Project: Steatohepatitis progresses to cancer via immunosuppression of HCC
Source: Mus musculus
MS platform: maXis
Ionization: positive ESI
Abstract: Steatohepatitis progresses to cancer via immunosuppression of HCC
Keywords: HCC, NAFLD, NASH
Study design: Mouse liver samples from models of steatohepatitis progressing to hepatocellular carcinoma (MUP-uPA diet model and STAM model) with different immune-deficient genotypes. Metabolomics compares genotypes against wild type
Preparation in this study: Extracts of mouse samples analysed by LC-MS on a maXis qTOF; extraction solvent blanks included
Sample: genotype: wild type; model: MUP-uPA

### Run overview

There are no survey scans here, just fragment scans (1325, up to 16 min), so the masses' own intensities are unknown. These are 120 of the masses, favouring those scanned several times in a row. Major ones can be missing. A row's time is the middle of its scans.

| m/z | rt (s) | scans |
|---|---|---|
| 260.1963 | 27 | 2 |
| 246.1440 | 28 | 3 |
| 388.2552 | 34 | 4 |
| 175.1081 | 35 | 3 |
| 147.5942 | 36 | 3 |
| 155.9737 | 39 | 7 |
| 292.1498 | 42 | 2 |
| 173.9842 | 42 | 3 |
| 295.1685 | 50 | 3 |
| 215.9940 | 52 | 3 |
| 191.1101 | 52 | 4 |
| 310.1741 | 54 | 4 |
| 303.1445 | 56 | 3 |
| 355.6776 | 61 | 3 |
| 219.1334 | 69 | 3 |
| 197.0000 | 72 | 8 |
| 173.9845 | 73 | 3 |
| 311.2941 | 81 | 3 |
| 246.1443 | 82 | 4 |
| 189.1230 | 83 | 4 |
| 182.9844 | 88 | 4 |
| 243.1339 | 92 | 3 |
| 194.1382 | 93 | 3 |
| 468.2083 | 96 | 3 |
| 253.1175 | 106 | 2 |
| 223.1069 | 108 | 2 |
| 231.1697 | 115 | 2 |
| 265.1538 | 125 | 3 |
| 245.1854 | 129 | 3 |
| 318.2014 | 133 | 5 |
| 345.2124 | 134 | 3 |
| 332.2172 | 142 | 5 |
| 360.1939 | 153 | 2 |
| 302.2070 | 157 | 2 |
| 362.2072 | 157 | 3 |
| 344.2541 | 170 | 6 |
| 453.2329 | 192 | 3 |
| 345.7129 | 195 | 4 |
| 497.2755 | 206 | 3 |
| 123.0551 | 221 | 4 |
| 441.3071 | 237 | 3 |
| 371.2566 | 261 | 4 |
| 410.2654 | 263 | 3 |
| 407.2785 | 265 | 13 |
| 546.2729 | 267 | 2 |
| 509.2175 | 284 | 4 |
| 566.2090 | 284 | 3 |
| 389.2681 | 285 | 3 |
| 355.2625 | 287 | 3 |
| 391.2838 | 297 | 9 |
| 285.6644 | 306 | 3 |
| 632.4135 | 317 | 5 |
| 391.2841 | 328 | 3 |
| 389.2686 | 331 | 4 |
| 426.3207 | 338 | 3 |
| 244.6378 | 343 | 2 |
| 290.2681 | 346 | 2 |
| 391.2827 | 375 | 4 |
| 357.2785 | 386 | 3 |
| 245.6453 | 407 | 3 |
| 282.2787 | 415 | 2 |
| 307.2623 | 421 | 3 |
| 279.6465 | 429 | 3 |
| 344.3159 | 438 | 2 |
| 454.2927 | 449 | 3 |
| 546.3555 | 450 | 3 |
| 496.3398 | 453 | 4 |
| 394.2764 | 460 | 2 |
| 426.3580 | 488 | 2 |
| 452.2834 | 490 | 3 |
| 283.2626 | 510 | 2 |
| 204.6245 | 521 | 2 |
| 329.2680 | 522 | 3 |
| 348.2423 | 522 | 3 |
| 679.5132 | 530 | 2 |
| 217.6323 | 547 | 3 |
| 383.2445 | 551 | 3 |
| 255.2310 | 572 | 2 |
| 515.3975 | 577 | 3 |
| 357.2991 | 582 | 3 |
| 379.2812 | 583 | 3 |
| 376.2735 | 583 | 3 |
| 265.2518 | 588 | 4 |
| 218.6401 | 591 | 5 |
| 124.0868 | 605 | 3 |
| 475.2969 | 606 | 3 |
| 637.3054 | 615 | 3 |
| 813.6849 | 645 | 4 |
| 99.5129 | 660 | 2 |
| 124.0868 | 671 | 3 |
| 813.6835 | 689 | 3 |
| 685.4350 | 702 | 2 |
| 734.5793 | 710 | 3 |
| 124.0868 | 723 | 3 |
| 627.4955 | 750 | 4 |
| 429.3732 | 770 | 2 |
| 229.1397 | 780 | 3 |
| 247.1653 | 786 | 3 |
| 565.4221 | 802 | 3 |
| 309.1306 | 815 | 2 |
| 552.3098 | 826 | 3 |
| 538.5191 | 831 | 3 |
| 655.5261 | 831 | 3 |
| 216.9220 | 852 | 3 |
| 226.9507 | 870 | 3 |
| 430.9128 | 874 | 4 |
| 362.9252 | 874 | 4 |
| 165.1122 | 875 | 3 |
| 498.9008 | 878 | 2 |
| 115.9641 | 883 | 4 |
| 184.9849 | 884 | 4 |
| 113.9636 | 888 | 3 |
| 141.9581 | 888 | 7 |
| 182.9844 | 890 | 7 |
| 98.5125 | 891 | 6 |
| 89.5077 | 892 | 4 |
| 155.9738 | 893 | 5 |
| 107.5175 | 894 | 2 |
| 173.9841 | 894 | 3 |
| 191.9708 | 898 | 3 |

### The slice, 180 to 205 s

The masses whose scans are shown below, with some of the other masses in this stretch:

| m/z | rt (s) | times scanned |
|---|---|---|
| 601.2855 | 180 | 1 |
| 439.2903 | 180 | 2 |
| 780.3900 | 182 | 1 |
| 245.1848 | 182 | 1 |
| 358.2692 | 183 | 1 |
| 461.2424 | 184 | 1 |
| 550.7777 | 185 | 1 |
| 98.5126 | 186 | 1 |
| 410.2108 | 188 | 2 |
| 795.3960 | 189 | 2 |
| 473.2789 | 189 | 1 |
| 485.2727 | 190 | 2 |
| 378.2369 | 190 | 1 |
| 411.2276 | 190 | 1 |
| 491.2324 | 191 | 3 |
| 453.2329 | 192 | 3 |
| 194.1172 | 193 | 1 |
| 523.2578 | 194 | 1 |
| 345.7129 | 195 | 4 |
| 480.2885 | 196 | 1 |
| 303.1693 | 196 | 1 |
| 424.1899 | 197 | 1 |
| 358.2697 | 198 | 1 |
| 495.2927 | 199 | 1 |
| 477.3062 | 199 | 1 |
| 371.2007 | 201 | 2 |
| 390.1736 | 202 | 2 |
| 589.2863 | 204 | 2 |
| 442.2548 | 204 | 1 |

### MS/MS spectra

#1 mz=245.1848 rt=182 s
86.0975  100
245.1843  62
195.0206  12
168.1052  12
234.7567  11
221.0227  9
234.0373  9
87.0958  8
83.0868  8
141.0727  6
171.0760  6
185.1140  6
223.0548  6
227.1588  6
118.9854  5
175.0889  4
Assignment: Ion C12H25N2O3+, likely [M+H]+ of C12H24N2O3; structure open.

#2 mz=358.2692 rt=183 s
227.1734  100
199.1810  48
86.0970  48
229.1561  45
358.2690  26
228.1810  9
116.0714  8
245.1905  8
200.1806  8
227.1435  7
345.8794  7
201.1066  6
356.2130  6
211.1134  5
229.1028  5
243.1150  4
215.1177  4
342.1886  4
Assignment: The ion is C18H36N3O4+. This scan alone may not settle the call.

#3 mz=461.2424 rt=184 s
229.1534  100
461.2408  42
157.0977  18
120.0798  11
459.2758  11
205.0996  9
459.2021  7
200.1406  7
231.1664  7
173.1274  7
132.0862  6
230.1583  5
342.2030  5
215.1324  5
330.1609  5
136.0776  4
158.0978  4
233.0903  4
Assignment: Ion C20H37N4O6S+, likely [M+H]+ of C20H36N4O6S; structure open. This scan alone may not settle the call. Confidence 0.89.
Possible structures for C20H36N4O6S [M+H]+ (probability): 10% CCC(C)C(NC(=O)C1CCCN1C(=O)C(CCSC)NC(=O)C(N)C(C)O)C(=O)O (in silico); 5% CSCCC(NC(=O)C(N)C(C)O)C(=O)N1CCCC1C(=O)NC(CC(C)C)C(=O)O (in silico); 85% not listed

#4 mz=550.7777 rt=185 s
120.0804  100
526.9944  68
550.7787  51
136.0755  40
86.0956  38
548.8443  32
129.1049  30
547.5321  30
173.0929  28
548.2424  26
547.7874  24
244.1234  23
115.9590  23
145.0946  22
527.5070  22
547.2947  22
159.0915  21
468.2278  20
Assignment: Fragments with one fitting formula: 159.0915 C10H11N2+, 136.0755 C8H10NO+, 120.0804 C8H10N+, 86.0956 C5H12N+. Commonly read as 159.0915 (tryptophan immonium), 136.0755 (tyrosine immonium), 120.0804 (phenylalanine immonium), though other structures fit.

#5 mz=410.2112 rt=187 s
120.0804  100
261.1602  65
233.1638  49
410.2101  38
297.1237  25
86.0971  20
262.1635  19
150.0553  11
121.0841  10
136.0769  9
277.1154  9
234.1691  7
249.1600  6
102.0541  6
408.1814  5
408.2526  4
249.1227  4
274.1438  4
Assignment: Ion C20H32N3O4S+, likely [M+H]+ of C20H31N3O4S; structure open. Confidence 0.93. Likely class: Polypeptides.
Possible structures for C20H31N3O4S [M+H]+ (probability): 6% Leu-Phe-Met, CSCCC(NC(=O)C(Cc1ccccc1)NC(=O)C(N)CC(C)C)C(=O)O; 6% Ile-Phe-Met, CCC(C)C(N)C(=O)NC(Cc1ccccc1)C(=O)NC(CCSC)C(=O)O; 88% not listed

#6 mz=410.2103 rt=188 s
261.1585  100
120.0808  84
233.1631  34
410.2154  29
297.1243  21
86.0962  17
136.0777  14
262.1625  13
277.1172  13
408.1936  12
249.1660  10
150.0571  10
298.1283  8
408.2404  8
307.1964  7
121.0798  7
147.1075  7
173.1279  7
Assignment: Ion C20H32N3O4S+, likely [M+H]+ of C20H31N3O4S; structure open. Confidence 0.80.
Possible structures for C20H31N3O4S [M+H]+ (probability): 19% Phe-Leu-Met, CSCCC(NC(=O)C(CC(C)C)NC(=O)C(N)Cc1ccccc1)C(=O)O; 11% Leu-Phe-Met, CSCCC(NC(=O)C(Cc1ccccc1)NC(=O)C(N)CC(C)C)C(=O)O; 11% Phe-Ile-Met, CCC(C)C(NC(=O)C(N)Cc1ccccc1)C(=O)NC(CCSC)C(=O)O; 9% Ile-Phe-Met, CCC(C)C(N)C(=O)NC(Cc1ccccc1)C(=O)NC(CCSC)C(=O)O; 50% not listed

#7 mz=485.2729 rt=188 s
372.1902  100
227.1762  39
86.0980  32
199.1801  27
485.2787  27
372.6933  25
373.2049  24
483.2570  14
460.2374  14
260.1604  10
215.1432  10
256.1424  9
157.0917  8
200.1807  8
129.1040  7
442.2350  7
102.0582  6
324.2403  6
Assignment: No confident match or formula.

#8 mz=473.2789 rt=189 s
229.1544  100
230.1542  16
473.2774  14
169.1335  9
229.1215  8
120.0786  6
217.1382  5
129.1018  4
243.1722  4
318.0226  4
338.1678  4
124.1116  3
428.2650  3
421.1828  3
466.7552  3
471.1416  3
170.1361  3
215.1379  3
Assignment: Ion C22H41N4O5S+, likely [M+H]+ of C22H40N4O5S; structure open. This scan alone may not settle the call. Confidence 0.75.

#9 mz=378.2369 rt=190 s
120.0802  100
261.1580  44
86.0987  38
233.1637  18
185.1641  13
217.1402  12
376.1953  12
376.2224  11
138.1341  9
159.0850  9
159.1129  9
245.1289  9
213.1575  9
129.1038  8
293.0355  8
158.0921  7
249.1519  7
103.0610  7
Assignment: Fragment formulas: 261.1580 C15H21N2O2+, 120.0802 C8H10N+. Ion formula probably C20H32N3O4+. Confidence 0.64.
Possible structures for C20H31N3O4 [M+H]+ (probability): 21% Phe-Leu-Val, CC(C)CC(NC(=O)C(N)Cc1ccccc1)C(=O)NC(C(=O)O)C(C)C; 13% Phe-Ile-Val, CCC(C)C(NC(=O)C(N)Cc1ccccc1)C(=O)NC(C(=O)O)C(C)C; 8% Leu-Phe-Val, CC(C)CC(N)C(=O)NC(Cc1ccccc1)C(=O)NC(C(=O)O)C(C)C; 4% Ile-Phe-Val, CCC(C)C(N)C(=O)NC(Cc1ccccc1)C(=O)NC(C(=O)O)C(C)C; 54% not listed

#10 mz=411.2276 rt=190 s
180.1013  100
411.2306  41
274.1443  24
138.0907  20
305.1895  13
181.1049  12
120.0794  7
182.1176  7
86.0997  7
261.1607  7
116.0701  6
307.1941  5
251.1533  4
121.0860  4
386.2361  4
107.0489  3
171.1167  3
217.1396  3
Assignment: Assigned ions: 305.1895 C22H25O+, 274.1443 C16H20NO3+, 261.1607 C15H21N2O2+, 182.1176 C10H16NO2+, 180.1013 C10H14NO2+, 138.0907 C8H12NO+. Ion C24H31N2O4+, likely [M+H]+ of C24H30N2O4; structure open. Confidence 0.82.

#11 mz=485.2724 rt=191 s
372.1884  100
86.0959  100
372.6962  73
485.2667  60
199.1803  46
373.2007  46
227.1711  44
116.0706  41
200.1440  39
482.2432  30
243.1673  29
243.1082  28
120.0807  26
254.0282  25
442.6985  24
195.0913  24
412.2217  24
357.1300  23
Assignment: Fragments with one fitting formula: 120.0807 C8H10N+, 116.0706 C5H10NO2+, 86.0959 C5H12N+. Commonly read as 120.0807 (phenylalanine immonium), 86.0959 (leucine or isoleucine immonium), though other structures fit.

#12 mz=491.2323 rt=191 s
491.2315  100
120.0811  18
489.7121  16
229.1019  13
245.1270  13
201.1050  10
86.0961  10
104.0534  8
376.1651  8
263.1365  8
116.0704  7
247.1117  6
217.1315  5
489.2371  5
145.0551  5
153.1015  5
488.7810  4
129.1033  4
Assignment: Fragments: 245.1270 C14H17N2O2+, 229.1019 C18H13+, 201.1050 C9H17N2OS+, 120.0811 C8H10N+, 104.0534 C4H10NS+, 86.0961 C5H12N+. Ion formula probably C24H35N4O5S+. Confidence 0.58.
Possible structures for C24H34N4O5S [M+H]+ (probability): 9% CSCCC(N)C(=O)N1CCCC1C(=O)NC(Cc1ccccc1)C(=O)N1CCCC1C(=O)O (in silico); 3% CSCCC(NC(=O)C1CCCN1C(=O)C(N)Cc1ccccc1)C(=O)N1CCCC1C(=O)O (in silico); 88% not listed

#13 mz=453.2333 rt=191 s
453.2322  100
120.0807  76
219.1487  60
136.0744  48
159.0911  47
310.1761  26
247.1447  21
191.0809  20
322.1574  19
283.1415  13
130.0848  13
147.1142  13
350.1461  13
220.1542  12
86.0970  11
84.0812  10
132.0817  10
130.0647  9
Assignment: Fragments with one fitting formula: 159.0911 C10H11N2+, 130.0647 C9H8N+, 120.0807 C8H10N+, 86.0970 C5H12N+, 84.0812 C5H10N+. Commonly read as 159.0911 (tryptophan immonium), 120.0807 (phenylalanine immonium), though other structures fit.

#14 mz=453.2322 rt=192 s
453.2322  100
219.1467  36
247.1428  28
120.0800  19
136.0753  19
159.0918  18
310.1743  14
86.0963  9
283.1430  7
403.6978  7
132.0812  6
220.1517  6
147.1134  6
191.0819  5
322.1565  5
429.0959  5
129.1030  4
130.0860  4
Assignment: Fragments with one fitting formula: 159.0918 C10H11N2+, 132.0812 C9H10N+, 120.0800 C8H10N+, 86.0963 C5H12N+. Commonly read as 159.0918 (tryptophan immonium), 120.0800 (phenylalanine immonium), 86.0963 (leucine or isoleucine immonium), though other structures fit.

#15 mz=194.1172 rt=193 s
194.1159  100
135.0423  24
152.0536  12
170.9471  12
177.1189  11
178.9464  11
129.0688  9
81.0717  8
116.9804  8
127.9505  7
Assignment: Ion formula probably C11H16NO2+.

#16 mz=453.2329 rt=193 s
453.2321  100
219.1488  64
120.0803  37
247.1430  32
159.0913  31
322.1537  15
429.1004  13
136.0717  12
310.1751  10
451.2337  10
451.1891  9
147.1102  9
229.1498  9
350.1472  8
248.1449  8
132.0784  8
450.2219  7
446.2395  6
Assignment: Fragments with one fitting formula: 159.0913 C10H11N2+, 120.0803 C8H10N+. Commonly read as 159.0913 (tryptophan immonium), 120.0803 (phenylalanine immonium), though other structures fit.

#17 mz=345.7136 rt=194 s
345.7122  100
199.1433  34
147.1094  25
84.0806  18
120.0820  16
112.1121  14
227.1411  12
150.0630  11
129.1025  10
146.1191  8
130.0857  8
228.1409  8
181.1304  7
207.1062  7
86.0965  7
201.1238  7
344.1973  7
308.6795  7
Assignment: Fragments with one fitting formula: 129.1025 C6H13N2O+, 112.1121 C7H14N+, 86.0965 C5H12N+, 84.0806 C5H10N+. Commonly read as 86.0965 (leucine or isoleucine immonium), 84.0806 (lysine or pipecolate immonium), though other structures fit.

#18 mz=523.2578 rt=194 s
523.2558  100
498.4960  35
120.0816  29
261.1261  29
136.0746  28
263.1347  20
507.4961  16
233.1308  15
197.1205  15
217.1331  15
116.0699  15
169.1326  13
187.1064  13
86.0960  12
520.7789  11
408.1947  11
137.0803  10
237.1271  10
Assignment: Fragments with one fitting formula: 116.0699 C5H10NO2+, 86.0960 C5H12N+. Commonly read as 86.0960 (leucine or isoleucine immonium), though other structures fit.

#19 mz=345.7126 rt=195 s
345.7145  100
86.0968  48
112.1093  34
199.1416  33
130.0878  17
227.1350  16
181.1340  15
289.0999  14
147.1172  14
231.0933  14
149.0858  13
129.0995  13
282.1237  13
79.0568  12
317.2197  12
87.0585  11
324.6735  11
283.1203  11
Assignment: Fragments with one fitting formula: 86.0968 C5H12N+. Commonly read as 86.0968 (leucine or isoleucine immonium), though other structures fit.

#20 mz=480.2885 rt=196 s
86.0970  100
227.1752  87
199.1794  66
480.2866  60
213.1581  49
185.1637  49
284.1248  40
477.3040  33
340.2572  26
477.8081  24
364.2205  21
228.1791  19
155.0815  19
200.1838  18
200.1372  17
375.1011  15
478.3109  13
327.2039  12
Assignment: Fragments with one fitting formula: 155.0815 C7H11N2O2+, 86.0970 C5H12N+. Commonly read as 86.0970 (leucine or isoleucine immonium), though other structures fit.

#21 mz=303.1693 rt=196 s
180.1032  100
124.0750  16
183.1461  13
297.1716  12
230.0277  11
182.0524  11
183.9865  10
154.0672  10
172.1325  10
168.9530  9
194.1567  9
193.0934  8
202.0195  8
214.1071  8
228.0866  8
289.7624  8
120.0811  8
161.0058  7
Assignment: Ion formula probably C17H23N2O3+. This scan alone may not settle the call.

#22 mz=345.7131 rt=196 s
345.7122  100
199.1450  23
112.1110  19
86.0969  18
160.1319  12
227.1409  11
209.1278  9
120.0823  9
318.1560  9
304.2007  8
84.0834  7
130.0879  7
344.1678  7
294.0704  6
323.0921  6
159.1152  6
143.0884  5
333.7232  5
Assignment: Fragments with one fitting formula: 86.0969 C5H12N+. Commonly read as 86.0969 (leucine or isoleucine immonium), though other structures fit.

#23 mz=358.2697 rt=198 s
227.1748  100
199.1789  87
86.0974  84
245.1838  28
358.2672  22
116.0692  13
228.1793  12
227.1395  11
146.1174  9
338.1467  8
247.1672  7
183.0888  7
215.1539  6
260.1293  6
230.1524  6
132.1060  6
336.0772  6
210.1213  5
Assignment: The ion is C18H36N3O4+. This scan alone may not settle the call.

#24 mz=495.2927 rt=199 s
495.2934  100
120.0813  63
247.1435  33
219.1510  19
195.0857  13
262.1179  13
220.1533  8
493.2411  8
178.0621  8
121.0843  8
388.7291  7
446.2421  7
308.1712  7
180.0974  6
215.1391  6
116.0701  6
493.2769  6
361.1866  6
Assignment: Fragments with one fitting formula: 120.0813 C8H10N+, 116.0701 C5H10NO2+. Commonly read as 120.0813 (phenylalanine immonium), though other structures fit.

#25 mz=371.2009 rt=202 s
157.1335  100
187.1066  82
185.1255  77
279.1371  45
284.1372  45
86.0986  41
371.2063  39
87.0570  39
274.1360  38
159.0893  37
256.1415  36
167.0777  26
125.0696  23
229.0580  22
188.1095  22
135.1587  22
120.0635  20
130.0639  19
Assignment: Fragments with one fitting formula: 157.1335 C8H17N2O+.

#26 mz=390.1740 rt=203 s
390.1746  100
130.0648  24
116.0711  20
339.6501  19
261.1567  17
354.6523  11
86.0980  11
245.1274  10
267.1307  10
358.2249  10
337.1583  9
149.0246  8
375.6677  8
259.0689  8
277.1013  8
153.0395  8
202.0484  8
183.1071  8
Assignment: Ion formula probably C17H28NO9+. The call may need more than this one scan.

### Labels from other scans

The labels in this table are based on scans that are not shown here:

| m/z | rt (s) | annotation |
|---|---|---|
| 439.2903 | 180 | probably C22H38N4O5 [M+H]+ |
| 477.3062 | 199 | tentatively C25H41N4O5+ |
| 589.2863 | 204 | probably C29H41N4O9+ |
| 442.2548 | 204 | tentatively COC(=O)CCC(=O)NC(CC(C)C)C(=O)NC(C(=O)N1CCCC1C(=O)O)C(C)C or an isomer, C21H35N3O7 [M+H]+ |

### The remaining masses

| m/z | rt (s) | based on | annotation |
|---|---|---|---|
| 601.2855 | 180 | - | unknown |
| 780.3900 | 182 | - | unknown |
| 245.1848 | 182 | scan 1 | probably C12H24N2O3 [M+H]+ |
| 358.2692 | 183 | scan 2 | probably C18H36N3O4+ |
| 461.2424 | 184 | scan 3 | probably C20H36N4O6S [M+H]+ |
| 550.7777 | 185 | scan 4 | unknown |
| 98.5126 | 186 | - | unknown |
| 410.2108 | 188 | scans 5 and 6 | probably C20H31N3O4S [M+H]+ |
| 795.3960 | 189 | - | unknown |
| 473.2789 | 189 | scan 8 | probably C22H40N4O5S [M+H]+ |
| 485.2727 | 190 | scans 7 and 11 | unknown |
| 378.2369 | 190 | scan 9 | tentatively C20H32N3O4+ |
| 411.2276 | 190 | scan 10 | probably C24H30N2O4 [M+H]+ |
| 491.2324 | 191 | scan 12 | tentatively C24H35N4O5S+ |
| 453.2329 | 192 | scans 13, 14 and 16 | unknown |
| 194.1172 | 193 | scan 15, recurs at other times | tentatively C11H16NO2+ (perhaps background, or a peak's tail) |
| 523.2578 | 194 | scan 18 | unknown |
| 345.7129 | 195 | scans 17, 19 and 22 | unknown |
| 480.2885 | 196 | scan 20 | unknown |
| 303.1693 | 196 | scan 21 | tentatively C17H23N2O3+ |
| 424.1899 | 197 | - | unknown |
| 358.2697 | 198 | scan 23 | probably C18H36N3O4+ |
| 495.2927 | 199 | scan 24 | unknown |
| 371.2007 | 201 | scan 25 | unknown |
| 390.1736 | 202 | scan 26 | tentatively C17H28NO9+ |